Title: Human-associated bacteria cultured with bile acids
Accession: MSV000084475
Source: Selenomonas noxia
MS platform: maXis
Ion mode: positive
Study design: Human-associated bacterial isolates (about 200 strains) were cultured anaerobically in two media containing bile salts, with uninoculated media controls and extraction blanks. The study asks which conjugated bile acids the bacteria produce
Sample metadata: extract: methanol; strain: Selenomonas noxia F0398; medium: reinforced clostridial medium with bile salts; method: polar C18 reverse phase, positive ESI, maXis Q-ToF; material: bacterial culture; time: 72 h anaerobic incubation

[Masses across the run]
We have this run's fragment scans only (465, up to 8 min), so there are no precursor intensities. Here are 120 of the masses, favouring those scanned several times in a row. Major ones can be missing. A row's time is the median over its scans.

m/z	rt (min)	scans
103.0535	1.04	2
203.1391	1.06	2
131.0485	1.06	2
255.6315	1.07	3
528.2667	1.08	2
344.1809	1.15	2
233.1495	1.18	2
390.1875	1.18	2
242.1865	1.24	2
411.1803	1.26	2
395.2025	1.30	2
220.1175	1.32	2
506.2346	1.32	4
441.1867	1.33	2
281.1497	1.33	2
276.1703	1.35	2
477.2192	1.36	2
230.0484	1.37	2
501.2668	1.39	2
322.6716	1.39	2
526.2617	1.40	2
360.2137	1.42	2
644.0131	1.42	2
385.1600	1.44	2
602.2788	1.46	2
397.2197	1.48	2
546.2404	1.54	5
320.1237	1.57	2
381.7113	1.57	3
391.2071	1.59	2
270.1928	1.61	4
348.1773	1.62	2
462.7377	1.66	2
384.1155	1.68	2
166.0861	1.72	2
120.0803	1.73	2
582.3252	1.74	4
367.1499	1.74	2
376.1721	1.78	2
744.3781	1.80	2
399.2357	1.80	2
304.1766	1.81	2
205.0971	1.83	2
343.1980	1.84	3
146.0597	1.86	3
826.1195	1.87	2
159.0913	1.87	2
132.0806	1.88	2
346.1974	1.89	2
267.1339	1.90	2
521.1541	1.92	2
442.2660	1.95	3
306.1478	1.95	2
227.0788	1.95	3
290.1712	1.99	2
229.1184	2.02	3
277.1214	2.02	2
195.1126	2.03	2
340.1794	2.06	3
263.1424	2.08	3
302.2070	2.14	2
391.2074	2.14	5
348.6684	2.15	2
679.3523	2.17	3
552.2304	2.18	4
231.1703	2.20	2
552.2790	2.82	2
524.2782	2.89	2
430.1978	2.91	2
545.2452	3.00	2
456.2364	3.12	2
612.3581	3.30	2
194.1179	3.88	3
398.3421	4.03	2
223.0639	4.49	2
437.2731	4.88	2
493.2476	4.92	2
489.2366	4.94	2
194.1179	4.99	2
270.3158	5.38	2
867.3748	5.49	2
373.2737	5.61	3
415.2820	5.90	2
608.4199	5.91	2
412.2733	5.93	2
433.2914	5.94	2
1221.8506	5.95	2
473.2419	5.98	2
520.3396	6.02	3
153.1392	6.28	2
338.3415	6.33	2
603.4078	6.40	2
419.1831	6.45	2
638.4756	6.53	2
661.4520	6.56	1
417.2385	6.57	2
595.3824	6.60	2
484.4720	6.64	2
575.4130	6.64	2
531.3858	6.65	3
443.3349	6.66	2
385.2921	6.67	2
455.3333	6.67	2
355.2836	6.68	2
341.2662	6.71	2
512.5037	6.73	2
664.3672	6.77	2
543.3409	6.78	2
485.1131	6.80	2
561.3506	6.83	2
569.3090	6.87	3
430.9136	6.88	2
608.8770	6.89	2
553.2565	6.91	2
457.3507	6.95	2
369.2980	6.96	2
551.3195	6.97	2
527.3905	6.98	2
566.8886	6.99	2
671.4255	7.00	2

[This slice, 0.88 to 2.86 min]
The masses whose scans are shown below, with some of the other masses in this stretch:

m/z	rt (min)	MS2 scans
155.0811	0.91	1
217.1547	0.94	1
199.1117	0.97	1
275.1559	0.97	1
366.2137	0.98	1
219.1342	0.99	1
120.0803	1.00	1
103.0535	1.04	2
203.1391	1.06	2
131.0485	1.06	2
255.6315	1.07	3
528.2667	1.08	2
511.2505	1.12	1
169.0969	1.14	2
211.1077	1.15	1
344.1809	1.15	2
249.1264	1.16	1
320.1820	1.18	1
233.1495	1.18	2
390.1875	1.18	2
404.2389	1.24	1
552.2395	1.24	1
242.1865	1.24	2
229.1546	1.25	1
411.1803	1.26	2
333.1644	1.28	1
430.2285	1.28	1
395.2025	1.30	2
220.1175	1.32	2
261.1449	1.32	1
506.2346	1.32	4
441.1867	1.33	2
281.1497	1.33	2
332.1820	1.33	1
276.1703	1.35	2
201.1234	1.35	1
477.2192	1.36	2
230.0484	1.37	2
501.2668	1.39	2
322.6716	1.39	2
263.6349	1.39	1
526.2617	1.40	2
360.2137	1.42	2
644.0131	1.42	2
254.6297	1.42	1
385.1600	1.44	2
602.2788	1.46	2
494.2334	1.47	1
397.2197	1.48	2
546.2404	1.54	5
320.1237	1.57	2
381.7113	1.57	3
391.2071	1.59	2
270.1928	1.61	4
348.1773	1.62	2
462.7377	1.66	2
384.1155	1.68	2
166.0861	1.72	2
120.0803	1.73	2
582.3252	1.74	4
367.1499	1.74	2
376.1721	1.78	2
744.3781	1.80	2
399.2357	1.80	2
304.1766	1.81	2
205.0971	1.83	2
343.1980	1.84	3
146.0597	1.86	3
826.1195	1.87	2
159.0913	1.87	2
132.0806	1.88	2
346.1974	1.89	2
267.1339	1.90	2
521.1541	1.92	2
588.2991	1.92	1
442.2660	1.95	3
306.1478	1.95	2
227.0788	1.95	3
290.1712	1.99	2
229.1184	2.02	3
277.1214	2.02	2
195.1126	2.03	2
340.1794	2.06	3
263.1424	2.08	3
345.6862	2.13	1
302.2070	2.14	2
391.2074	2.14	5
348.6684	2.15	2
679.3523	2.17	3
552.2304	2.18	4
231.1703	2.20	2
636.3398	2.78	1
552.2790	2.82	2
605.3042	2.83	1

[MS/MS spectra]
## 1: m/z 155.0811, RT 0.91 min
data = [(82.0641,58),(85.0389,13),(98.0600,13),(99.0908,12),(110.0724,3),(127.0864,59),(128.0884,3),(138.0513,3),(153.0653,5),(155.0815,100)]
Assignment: Composition C7H11N2O2+; not identified further. This scan alone may not settle the call.
Peaks: m/z 155.0815 C7H11N2O2+ (precursor); m/z 127.0864 C6H11N2O+ loss of CO; m/z 99.0908 C5H11N2+ loss of C2O2; m/z 98.0600 C5H8NO+ loss of C2H3NO; m/z 85.0389 C3H5N2O+ loss of C4H6O
Candidates for C7H10N2O2 [M+H]+, with the chance of each: 0.21 Cyclo-prolylglycine, O=C1NCC(=O)N2CCCC12; 0.07 3-propan-2-ylidenepiperazine-2,5-dione, CC(C)=C1NC(=O)CNC1=O; 0.04 3-prop-2-enylpiperazine-2,5-dione, C=CCC1NC(=O)CNC1=O; 0.68 other

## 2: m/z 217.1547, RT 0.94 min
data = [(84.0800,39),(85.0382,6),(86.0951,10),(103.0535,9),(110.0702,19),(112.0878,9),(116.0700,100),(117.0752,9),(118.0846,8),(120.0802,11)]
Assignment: Likely formula C10H20N2O3 ([M+H]+, ion C10H21N2O3+). Likely class: Carboxylic acids and derivatives.
Peaks: m/z 120.0802 C8H10N+; m/z 116.0700 C5H10NO2+ loss of C5H11NO; m/z 103.0535 C8H7+; m/z 84.0800 C5H10N+ loss of C5H11NO3
Candidates for C10H20N2O3 [M+H]+, with the chance of each: 0.14 Lys-C4:0, CCCC(=O)NC(CCCCN)C(=O)O; 0.04 Ornithine-C5:0, CCCCC(=O)NC(CCCN)C(=O)O; 0.82 other

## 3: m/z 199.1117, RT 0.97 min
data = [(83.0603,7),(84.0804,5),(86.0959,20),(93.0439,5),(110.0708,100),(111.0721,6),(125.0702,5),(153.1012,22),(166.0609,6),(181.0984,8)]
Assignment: Formula: undetermined. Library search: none.

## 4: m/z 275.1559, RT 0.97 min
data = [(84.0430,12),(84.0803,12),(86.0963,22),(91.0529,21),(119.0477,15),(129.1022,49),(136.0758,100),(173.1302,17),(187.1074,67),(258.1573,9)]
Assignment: By mass alone: 86.0963 C5H12N+, 84.0803 C5H10N+. Formula: undetermined. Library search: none.

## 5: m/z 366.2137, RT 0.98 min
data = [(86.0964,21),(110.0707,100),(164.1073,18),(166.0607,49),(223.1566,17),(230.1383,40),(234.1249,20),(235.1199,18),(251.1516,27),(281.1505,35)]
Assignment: [M+H]+ of C17H27N5O4; a weak lead is CCC(C)C(N)C(=O)NC(Cc1cnc[nH]1)C(=O)N1CCCC1C(=O)O or something close to it.
Peaks: m/z 281.1505 C14H21N2O4+ loss of C3H7N3; m/z 235.1199 C11H15N4O2+ loss of C6H13NO2; m/z 230.1383 C11H20NO4+ loss of C6H8N4; m/z 166.0607 C7H8N3O2+; m/z 164.1073 C10H14NO+; m/z 110.0707 C5H8N3+; m/z 86.0964 C5H12N+

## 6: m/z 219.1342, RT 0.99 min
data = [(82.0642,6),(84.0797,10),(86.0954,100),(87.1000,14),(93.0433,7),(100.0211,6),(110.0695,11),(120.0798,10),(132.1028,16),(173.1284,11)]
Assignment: Ion formula probably C9H19N2O4+. Likely class: Carboxylic acids and derivatives.
Peaks: m/z 173.1284 C8H17N2O2+ loss of CH2O2; m/z 132.1028 C6H14NO2+ loss of C3H5NO2; m/z 120.0798 C8H10N+; m/z 86.0954 C5H12N+ loss of C4H7NO4; m/z 82.0642 C5H8N+ loss of C4H11NO4
Candidates for C9H18N2O4 [M+H]+, with the chance of each: 0.07 Serylleucine, CC(C)CC(NC(=O)C(N)CO)C(=O)O; 0.03 Leu-Ser, CC(C)CC(N)C(=O)NC(CO)C(=O)O; 0.90 other

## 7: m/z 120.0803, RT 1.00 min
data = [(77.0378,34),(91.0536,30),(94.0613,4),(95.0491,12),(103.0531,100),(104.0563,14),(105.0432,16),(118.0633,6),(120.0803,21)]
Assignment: Composition C8H10N+; not identified further. This scan alone may not settle the call.

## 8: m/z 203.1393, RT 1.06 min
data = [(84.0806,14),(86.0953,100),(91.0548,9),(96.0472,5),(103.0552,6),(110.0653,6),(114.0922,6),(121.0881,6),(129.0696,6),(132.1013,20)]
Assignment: Likely formula C9H18N2O3 ([M+H]+, ion C9H19N2O3+).

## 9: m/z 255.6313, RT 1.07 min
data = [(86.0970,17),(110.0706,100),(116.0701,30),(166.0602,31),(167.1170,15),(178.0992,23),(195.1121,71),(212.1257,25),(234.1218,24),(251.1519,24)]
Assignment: Formula: undetermined. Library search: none.

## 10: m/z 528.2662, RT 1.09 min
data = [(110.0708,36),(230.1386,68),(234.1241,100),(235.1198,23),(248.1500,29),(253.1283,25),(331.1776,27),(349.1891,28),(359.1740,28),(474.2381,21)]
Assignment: Likely formula C23H37N5O9 ([M+H]+, ion C23H38N5O9+).
Peaks: m/z 359.1740 C20H25NO5+•; m/z 235.1198 C11H15N4O2+; m/z 234.1241 C12H16N3O2+; m/z 230.1386 C11H20NO4+; m/z 110.0708 C5H8N3+
Candidates for C23H37N5O9 [M+H]+, with the chance of each: 0.17 CC(C)CC(NCC(=O)C(O)C(O)C(O)CO)C(=O)NC(Cc1cnc[nH]1)C(=O)N1CCCC1C(=O)O (in silico); 0.03 CCC(C)C(NCC(=O)C(O)C(O)C(O)CO)C(=O)NC(Cc1cnc[nH]1)C(=O)N1CCCC1C(=O)O (in silico); 0.80 other

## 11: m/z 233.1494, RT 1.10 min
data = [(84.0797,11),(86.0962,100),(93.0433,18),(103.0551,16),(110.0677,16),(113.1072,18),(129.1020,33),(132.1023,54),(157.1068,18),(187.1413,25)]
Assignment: Likely formula C10H20N2O4 ([M+H]+, ion C10H21N2O4+). Likely class: Carboxylic acids and derivatives.
Peaks: m/z 132.1023 C6H14NO2+ loss of C4H7NO2; m/z 129.1020 C6H13N2O+ loss of C4H8O3; m/z 113.1072 C6H13N2+ loss of C4H8O4; m/z 103.0551 C8H7+; m/z 86.0962 C5H12N+ loss of C5H9NO4
Candidates for C10H20N2O4 [M+H]+, with the chance of each: 0.11 2-[(3-amino-2-hydroxybutanoyl)amino]-4-methylpentanoic acid, CC(C)CC(NC(=O)C(O)C(C)N)C(=O)O; 0.89 other

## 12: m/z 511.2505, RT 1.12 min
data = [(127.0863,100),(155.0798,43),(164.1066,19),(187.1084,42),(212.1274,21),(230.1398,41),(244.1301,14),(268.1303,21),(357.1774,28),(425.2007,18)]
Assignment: [M+H]+ of C22H34N6O8; a weak lead is CC(NC(=O)C1CCCN1C(=O)CNC(=O)C1CC(O)CN1C(=O)C1CCCN1C(=O)CN)C(=O)O or something close to it. Likely class: Polypeptides.
Peaks: m/z 425.2007 C19H29N4O7+ loss of C3H6N2O; m/z 357.1774 C15H25N4O6+ loss of C7H10N2O2; m/z 244.1301 C10H18N3O4+; m/z 212.1274 C11H18NO3+; m/z 187.1084 C8H15N2O3+; m/z 164.1066 C10H14NO+; m/z 155.0798 C5H9N5O+•; m/z 127.0863 C6H11N2O+

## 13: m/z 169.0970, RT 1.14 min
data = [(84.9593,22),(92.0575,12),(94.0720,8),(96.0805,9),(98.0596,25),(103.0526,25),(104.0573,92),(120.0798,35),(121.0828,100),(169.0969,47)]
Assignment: Ion formula probably C8H13N2O2+.

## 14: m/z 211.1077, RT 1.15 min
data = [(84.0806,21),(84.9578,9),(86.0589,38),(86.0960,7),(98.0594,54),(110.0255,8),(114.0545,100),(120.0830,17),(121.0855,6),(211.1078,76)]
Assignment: [M+H]+ of C10H14N2O3; a weak lead is Cyclic-Pro-hyp, O=C1C2CC(O)CN2C(=O)C2CCCN12 or something close to it. Likely class: Carboxylic acids and derivatives.
Peaks: m/z 211.1078 C10H15N2O3+ (precursor); m/z 114.0545 C5H8NO2+ loss of C5H7NO; m/z 98.0594 C5H8NO+ loss of C5H7NO2; m/z 86.0960 C5H12N+ loss of C5H3NO3; m/z 84.0806 C5H10N+ loss of C5H5NO3

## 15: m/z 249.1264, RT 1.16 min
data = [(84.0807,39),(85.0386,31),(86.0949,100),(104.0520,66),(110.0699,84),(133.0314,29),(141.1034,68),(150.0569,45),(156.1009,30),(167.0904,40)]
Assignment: Ion formula probably C10H21N2O3S+. This scan alone may not settle the call.

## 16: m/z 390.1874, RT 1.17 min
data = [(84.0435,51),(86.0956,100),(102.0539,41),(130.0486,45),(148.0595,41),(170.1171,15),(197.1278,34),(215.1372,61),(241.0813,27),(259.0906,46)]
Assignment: [M+H]+ of C16H27N3O8; a weak lead is Glu-Leu-Glu, CC(C)CC(NC(=O)C(N)CCC(=O)O)C(=O)NC(CCC(=O)O)C(=O)O or something close to it. Likely class: Polypeptides.
Peaks: m/z 241.0813 C10H13N2O5+ loss of C6H15NO3; m/z 197.1278 C10H17N2O2+ loss of C6H11NO6; m/z 170.1171 C9H16NO2+; m/z 148.0595 C5H10NO4+; m/z 86.0956 C5H12N+; m/z 84.0435 C4H6NO+

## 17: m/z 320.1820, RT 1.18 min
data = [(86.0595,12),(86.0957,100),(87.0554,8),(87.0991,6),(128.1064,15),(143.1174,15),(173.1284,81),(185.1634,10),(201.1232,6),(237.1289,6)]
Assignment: Likely formula C13H25N3O6 ([M+H]+, ion C13H26N3O6+).
Peaks: m/z 201.1232 C9H17N2O3+ loss of C4H9NO3; m/z 173.1284 C8H17N2O2+ loss of C5H9NO4; m/z 143.1174 C7H15N2O+ loss of C6H11NO5; m/z 128.1064 C7H14NO+ loss of C6H12N2O5; m/z 87.0554 C3H7N2O+; m/z 86.0957 C5H12N+; m/z 86.0595 C4H8NO+

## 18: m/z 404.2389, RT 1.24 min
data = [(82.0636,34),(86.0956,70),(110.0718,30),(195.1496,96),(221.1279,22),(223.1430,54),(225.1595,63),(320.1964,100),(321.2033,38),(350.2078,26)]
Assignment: Likely formula C18H33N3O7 ([M+H]+, ion C18H34N3O7+). Likely class: Carboxylic acids and derivatives. This scan alone may not settle the call.
Peaks: m/z 350.2078 C18H28N3O4+ loss of 3 H2O; m/z 321.2033 C14H29N2O6+ loss of C4H5NO; m/z 320.1964 C17H26N3O3+; m/z 225.1595 C12H21N2O2+ loss of C6H13NO5; m/z 223.1430 C12H19N2O2+ loss of C6H15NO5; m/z 221.1279 C12H17N2O2+; m/z 195.1496 C11H19N2O+; m/z 110.0718 C5H8N3+; m/z 86.0956 C5H12N+

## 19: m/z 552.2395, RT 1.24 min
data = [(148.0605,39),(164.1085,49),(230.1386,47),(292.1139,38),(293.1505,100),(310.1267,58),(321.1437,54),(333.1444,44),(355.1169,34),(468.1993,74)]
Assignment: Ion formula probably C22H38N3O13+. This scan alone may not settle the call.
Peaks: m/z 468.1993 C21H30N3O9+; m/z 310.1267 C15H20NO6+; m/z 293.1505 C15H21N2O4+; m/z 292.1139 C10H18N3O7+; m/z 230.1386 C11H20NO4+; m/z 148.0605 C5H10NO4+

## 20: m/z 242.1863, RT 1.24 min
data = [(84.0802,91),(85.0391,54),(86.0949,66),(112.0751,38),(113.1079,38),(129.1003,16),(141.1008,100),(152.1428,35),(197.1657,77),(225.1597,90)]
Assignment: Likely formula C12H23N3O2 ([M+H]+, ion C12H24N3O2+). Likely class: Carboxylic acids and derivatives.
Peaks: m/z 225.1597 C12H21N2O2+ loss of NH3; m/z 197.1657 C11H21N2O+ loss of CH3NO; m/z 152.1428 C10H18N+ loss of C2H6N2O2; m/z 113.1079 C6H13N2+ loss of C6H11NO2; m/z 112.0751 C6H10NO+ loss of C6H14N2O; m/z 85.0391 C3H5N2O+ loss of C9H19NO; m/z 84.0802 C5H10N+ loss of C7H14N2O2
Candidates for C12H23N3O2 [M+H]+, with the chance of each: 0.27 3-(4-aminobutyl)-6-(2-methylpropyl)piperazine-2,5-dione, CC(C)CC1NC(=O)C(CCCCN)NC1=O; 0.08 3-(4-aminobutyl)-6-[(2S)-butan-2-yl]piperazine-2,5-dione, CCC(C)C1NC(=O)C(CCCCN)NC1=O (in silico); 0.65 other

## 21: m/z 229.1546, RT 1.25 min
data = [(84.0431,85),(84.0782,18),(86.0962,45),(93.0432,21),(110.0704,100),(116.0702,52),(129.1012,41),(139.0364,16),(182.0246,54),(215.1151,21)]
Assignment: Composition C11H21N2O3+; not identified further. This scan alone may not settle the call. Some main peaks are unassigned, so the spectrum may be mixed.

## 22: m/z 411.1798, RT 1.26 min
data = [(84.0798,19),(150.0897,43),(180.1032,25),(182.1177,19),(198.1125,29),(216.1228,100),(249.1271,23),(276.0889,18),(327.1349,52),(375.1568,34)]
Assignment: Likely formula C16H30N2O8S ([M+H]+, ion C16H31N2O8S+).
Peaks: m/z 375.1568 C16H27N2O6S+ loss of 2 H2O; m/z 276.0889 C11H18NO5S+ loss of C5H13NO3; m/z 249.1271 C10H21N2O3S+ loss of C6H10O5; m/z 216.1228 C10H18NO4+ loss of C6H13NO4S; m/z 198.1125 C10H16NO3+; m/z 182.1177 C10H16NO2+; m/z 84.0798 C5H10N+
Candidates for C16H30N2O8S [M+H]+, with the chance of each: 0.09 CSCCC(NC(=O)C(NCC(=O)C(O)C(O)C(O)CO)C(C)C)C(=O)O (in silico); 0.04 CSCCC(NC(=O)C(NCC1(O)OCC(O)C(O)C1O)C(C)C)C(=O)O (in silico); 0.87 other

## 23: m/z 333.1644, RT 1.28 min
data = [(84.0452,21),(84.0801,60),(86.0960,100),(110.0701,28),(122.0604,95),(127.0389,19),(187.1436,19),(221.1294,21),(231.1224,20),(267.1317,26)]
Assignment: By mass alone: 122.0604 C7H8NO+, 86.0960 C5H12N+, 84.0801 C5H10N+, 84.0452 C4H6NO+. Formula: undetermined. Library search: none.

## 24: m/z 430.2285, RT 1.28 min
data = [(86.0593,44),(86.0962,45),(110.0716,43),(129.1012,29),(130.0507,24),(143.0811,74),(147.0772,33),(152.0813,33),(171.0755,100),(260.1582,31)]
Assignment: Likely formula C18H31N5O7 ([M+H]+, ion C18H32N5O7+). This scan alone may not settle the call.
Peaks: m/z 171.0755 C7H11N2O3+; m/z 152.0813 C7H10N3O+; m/z 147.0772 C5H11N2O3+; m/z 143.0811 C6H11N2O2+; m/z 130.0507 C5H8NO3+; m/z 110.0716 C5H8N3+; m/z 86.0962 C5H12N+; m/z 86.0593 C4H8NO+

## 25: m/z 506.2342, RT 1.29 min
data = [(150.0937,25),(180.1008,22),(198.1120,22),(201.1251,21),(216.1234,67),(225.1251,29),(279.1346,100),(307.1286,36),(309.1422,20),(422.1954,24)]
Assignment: Likely formula C21H35N3O11 ([M+H]+, ion C21H36N3O11+).
Peaks: m/z 279.1346 C14H19N2O4+; m/z 225.1251 C14H15N3+•; m/z 216.1234 C10H18NO4+; m/z 201.1251 C12H15N3+•; m/z 198.1120 C10H16NO3+; m/z 180.1008 C10H14NO2+
Candidates for C21H35N3O11 [M+H]+, with the chance of each: 0.13 CC(C)C(NCC(=O)C(O)C(O)C(O)CO)C(=O)NC(CCC(=O)O)C(=O)N1CCCC1C(=O)O (in silico); 0.87 other

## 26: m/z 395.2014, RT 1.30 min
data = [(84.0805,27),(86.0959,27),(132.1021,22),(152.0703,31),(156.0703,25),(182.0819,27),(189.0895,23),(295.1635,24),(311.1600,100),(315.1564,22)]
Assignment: Ion formula probably C16H31N2O9+. This scan alone may not settle the call.
Peaks: m/z 315.1564 C14H23N2O6+; m/z 311.1600 C15H23N2O5+; m/z 295.1635 C15H23N2O4+; m/z 182.0819 C9H12NO3+; m/z 152.0703 C8H10NO2+; m/z 132.1021 C6H14NO2+; m/z 86.0959 C5H12N+; m/z 84.0805 C5H10N+

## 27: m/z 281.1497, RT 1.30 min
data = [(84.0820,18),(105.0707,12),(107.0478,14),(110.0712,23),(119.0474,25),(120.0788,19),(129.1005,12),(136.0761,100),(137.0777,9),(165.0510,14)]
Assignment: [M+H]+ of C14H20N2O4; a weak lead is Tyrosyl-Valine, CC(C)C(NC(=O)C(N)Cc1ccc(O)cc1)C(=O)O or something close to it. Likely class: Carboxylic acids and derivatives.
Peaks: m/z 136.0761 C8H10NO+ loss of C6H11NO3; m/z 105.0707 C8H9+ loss of C6H12N2O4
Candidates for C14H20N2O4 [M+H]+, with the chance of each: 0.06 Tyrosyl-Valine, CC(C)C(NC(=O)C(N)Cc1ccc(O)cc1)C(=O)O; 0.04 CCCC(N)C(=O)NC(Cc1ccc(O)cc1)C(=O)O; 0.04 CCCC(NC(=O)C(N)Cc1ccc(O)cc1)C(=O)O (in silico); 0.04 Val-Tyr, CC(C)C(N)C(=O)NC(Cc1ccc(O)cc1)C(=O)O; 0.82 other

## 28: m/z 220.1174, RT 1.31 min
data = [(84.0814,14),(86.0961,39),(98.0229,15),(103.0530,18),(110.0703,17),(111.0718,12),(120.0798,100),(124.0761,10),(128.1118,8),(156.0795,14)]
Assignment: Ion formula probably C9H18NO5+.
Peaks: m/z 124.0761 C7H10NO+; m/z 120.0798 C8H10N+; m/z 98.0229 C4H4NO2+; m/z 86.0961 C5H12N+ loss of C4H6O5; m/z 84.0814 C5H10N+ loss of C4H8O5

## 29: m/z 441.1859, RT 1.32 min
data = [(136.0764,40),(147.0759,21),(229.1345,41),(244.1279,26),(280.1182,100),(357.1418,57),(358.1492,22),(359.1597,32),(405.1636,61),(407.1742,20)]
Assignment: Ion formula probably C20H29N2O9+.
Peaks: m/z 405.1636 C20H25N2O7+ loss of 2 H2O; m/z 359.1597 C19H23N2O5+; m/z 358.1492 C16H24NO8+ loss of C4H5NO; m/z 357.1418 C16H23NO8+•; m/z 280.1182 C14H18NO5+ loss of C6H11NO4; m/z 229.1345 C14H17N2O+; m/z 147.0759 C5H11N2O3+; m/z 136.0764 C8H10NO+
Candidates for C20H28N2O9 [M+H]+, with the chance of each: 0.08 O=C(CNC(Cc1ccc(O)cc1)C(=O)N1CCCC1C(=O)O)C(O)C(O)C(O)CO (in silico); 0.05 O=C(O)C1CCCN1C(=O)C(Cc1ccc(O)cc1)NCC1(O)OC(CO)C(O)C1O (in silico); 0.87 other

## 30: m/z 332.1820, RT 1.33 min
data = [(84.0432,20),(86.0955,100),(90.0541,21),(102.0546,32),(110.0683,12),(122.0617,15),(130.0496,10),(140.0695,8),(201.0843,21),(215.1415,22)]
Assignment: Likely formula C14H25N3O6 ([M+H]+, ion C14H26N3O6+).
Peaks: m/z 215.1415 C13H17N3+•; m/z 130.0496 C5H8NO3+; m/z 102.0546 C4H8NO2+; m/z 90.0541 C3H8NO2+; m/z 86.0955 C5H12N+
Candidates for C14H25N3O6 [M+H]+, with the chance of each: 0.22 Ile-Glu-Ala, CCC(C)C(N)C(=O)NC(CCC(=O)O)C(=O)NC(C)C(=O)O; 0.04 Glu-Ala-Leu, CC(C)CC(NC(=O)C(C)NC(=O)C(N)CCC(=O)O)C(=O)O; 0.04 Ala-Glu-Ile, CCC(C)C(NC(=O)C(CCC(=O)O)NC(=O)C(C)N)C(=O)O; 0.70 other

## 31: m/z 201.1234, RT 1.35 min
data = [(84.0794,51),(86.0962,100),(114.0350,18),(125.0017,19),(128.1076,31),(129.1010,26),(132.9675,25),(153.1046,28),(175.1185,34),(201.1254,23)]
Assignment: Ion formula probably C9H17N2O3+.

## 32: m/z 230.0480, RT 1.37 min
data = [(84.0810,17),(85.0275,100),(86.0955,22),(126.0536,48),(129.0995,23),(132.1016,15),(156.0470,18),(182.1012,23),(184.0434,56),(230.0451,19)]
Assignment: Ion formula probably C9H12NO4S+.
Peaks: m/z 184.0434 C8H10NO2S+ loss of CH2O2; m/z 156.0470 C7H10NOS+ loss of C2H2O3; m/z 85.0275 C4H5O2+ loss of C5H7NO2S; m/z 84.0810 C5H10N+ loss of C4H2O4S

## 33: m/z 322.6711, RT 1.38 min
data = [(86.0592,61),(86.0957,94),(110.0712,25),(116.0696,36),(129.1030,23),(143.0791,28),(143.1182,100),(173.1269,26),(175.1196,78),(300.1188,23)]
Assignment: By mass alone: 116.0696 C5H10NO2+, 86.0957 C5H12N+, 86.0592 C4H8NO+. Formula: undetermined. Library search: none.

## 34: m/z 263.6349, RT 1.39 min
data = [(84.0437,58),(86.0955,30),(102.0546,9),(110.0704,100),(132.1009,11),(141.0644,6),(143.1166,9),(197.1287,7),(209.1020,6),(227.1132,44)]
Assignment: Formula: undetermined. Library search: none.

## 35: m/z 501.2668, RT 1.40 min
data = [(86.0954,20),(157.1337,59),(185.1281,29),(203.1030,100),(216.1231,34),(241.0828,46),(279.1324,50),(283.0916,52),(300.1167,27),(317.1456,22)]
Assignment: Likely formula C21H36N6O8 ([M+H]+, ion C21H37N6O8+). Likely class: Polypeptides.
Peaks: m/z 317.1456 C12H21N4O6+ loss of C9H16N2O2; m/z 300.1167 C7H18N5O8+; m/z 283.0916 C12H15N2O6+; m/z 185.1281 C9H17N2O2+; m/z 157.1337 C8H17N2O+

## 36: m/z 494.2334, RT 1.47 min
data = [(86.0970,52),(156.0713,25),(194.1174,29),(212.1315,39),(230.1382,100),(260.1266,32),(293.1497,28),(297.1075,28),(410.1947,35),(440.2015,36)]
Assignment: Ion formula probably C20H36N3O11+. This scan alone may not settle the call.
Peaks: m/z 440.2015 C20H30N3O8+ loss of 3 H2O; m/z 260.1266 C15H18NO3+; m/z 230.1382 C11H20NO4+; m/z 212.1315 C14H16N2+•; m/z 194.1174 C11H16NO2+; m/z 86.0970 C5H12N+

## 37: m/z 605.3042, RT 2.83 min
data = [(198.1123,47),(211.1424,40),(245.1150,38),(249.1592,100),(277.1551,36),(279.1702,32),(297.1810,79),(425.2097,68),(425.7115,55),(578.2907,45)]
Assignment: Neutral losses: HCN to 578.2907. Formula: undetermined. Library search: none.

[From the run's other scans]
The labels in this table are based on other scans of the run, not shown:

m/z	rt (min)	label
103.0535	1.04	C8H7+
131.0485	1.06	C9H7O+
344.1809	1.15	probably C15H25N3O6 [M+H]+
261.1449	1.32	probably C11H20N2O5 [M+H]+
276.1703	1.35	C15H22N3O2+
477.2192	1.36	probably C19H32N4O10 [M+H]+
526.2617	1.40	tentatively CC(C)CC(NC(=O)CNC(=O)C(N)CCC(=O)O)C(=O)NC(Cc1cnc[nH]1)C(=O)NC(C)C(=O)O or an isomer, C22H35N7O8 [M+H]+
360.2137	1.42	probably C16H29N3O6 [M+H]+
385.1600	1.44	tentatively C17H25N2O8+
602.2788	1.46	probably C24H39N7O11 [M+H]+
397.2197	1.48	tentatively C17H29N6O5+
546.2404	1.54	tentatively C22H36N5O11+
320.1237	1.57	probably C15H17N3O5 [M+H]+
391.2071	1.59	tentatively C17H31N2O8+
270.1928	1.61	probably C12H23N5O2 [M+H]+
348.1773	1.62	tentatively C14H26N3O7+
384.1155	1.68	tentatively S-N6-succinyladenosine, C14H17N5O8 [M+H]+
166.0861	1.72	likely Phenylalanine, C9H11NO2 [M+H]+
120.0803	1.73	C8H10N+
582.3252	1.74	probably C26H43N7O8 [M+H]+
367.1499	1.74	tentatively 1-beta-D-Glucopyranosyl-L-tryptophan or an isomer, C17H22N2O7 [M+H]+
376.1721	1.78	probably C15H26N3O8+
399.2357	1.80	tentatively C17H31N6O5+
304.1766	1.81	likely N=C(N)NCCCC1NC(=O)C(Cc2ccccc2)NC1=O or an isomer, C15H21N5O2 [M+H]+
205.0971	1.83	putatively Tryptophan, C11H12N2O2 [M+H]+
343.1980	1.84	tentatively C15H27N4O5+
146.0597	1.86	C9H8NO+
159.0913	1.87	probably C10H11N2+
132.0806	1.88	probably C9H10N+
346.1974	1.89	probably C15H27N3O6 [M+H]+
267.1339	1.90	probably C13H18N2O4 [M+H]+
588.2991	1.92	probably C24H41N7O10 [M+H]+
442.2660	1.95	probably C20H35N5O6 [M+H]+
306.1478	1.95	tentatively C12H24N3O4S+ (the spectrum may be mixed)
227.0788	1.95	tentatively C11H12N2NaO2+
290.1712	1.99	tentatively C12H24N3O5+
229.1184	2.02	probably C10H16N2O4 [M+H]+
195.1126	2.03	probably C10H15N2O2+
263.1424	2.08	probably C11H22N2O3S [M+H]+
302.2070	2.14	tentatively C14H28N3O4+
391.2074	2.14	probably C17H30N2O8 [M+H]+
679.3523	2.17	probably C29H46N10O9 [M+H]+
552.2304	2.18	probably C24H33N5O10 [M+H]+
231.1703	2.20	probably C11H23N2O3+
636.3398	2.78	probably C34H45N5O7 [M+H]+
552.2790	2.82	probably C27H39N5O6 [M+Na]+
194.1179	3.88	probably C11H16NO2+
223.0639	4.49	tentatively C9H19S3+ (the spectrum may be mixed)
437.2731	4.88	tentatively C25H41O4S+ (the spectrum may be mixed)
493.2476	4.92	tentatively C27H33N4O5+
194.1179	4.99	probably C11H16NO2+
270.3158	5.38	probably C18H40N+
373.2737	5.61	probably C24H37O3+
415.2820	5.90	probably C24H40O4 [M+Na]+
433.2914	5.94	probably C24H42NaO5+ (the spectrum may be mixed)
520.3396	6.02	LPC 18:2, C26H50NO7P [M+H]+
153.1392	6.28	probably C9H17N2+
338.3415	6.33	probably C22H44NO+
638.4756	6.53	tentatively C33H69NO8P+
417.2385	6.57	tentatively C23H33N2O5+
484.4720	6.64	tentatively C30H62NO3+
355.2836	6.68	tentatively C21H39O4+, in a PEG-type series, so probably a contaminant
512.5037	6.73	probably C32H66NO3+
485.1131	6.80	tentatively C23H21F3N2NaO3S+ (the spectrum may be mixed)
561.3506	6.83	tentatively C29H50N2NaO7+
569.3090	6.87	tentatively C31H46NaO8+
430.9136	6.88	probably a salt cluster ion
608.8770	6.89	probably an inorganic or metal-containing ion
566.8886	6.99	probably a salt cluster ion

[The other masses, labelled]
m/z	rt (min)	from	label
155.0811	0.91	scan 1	probably C7H11N2O2+
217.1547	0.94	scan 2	probably C10H20N2O3 [M+H]+
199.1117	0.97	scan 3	not assigned
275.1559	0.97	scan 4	not assigned
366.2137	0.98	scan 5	tentatively CCC(C)C(N)C(=O)NC(Cc1cnc[nH]1)C(=O)N1CCCC1C(=O)O or an isomer, C17H27N5O4 [M+H]+
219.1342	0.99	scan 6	tentatively C9H19N2O4+
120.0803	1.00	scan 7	probably C8H10N+
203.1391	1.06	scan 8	probably C9H18N2O3 [M+H]+
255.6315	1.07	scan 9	not assigned
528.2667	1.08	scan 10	probably C23H37N5O9 [M+H]+
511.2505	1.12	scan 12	tentatively CC(NC(=O)C1CCCN1C(=O)CNC(=O)C1CC(O)CN1C(=O)C1CCCN1C(=O)CN)C(=O)O or an isomer, C22H34N6O8 [M+H]+
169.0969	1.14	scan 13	tentatively C8H13N2O2+
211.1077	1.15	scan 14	tentatively Cyclic-Pro-hyp or an isomer, C10H14N2O3 [M+H]+
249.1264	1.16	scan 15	tentatively C10H21N2O3S+
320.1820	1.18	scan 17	probably C13H25N3O6 [M+H]+
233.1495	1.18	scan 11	probably C10H20N2O4 [M+H]+
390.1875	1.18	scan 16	tentatively Glu-Leu-Glu or an isomer, C16H27N3O8 [M+H]+
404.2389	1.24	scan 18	probably C18H33N3O7 [M+H]+
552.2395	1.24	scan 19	tentatively C22H38N3O13+
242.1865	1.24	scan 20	probably C12H23N3O2 [M+H]+
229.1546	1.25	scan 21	probably C11H21N2O3+ (the spectrum may be mixed)
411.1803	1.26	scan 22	probably C16H30N2O8S [M+H]+
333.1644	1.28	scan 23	not assigned
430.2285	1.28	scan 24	probably C18H31N5O7 [M+H]+
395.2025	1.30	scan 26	tentatively C16H31N2O9+
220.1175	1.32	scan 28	tentatively C9H18NO5+
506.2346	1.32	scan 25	probably C21H35N3O11 [M+H]+
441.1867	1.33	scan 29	tentatively C20H29N2O9+
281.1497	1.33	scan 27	tentatively Tyrosyl-Valine or an isomer, C14H20N2O4 [M+H]+
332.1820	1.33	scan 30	probably C14H25N3O6 [M+H]+
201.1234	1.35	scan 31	tentatively C9H17N2O3+
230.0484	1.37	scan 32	tentatively C9H12NO4S+
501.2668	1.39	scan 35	probably C21H36N6O8 [M+H]+
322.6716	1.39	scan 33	not assigned
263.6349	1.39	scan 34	not assigned
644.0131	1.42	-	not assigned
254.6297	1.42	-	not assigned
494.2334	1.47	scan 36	tentatively C20H36N3O11+
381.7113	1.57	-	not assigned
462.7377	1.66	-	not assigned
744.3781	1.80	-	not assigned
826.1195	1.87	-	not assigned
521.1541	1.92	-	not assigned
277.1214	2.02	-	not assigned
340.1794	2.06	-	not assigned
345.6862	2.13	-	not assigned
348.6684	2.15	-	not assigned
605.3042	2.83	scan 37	not assigned
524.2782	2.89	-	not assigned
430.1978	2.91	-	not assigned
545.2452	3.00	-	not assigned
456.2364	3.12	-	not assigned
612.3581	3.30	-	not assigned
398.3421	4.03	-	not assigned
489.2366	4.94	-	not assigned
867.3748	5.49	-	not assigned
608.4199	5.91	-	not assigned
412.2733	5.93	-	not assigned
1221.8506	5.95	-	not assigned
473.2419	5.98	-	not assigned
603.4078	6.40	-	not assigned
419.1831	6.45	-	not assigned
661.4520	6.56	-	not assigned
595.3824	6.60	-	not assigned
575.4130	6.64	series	probably an ethoxylated polymer, one of a series with steps of C2H4O
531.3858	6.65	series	probably an ethoxylated polymer, one of a series with steps of C2H4O
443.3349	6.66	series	probably an ethoxylated polymer, one of a series with steps of C2H4O
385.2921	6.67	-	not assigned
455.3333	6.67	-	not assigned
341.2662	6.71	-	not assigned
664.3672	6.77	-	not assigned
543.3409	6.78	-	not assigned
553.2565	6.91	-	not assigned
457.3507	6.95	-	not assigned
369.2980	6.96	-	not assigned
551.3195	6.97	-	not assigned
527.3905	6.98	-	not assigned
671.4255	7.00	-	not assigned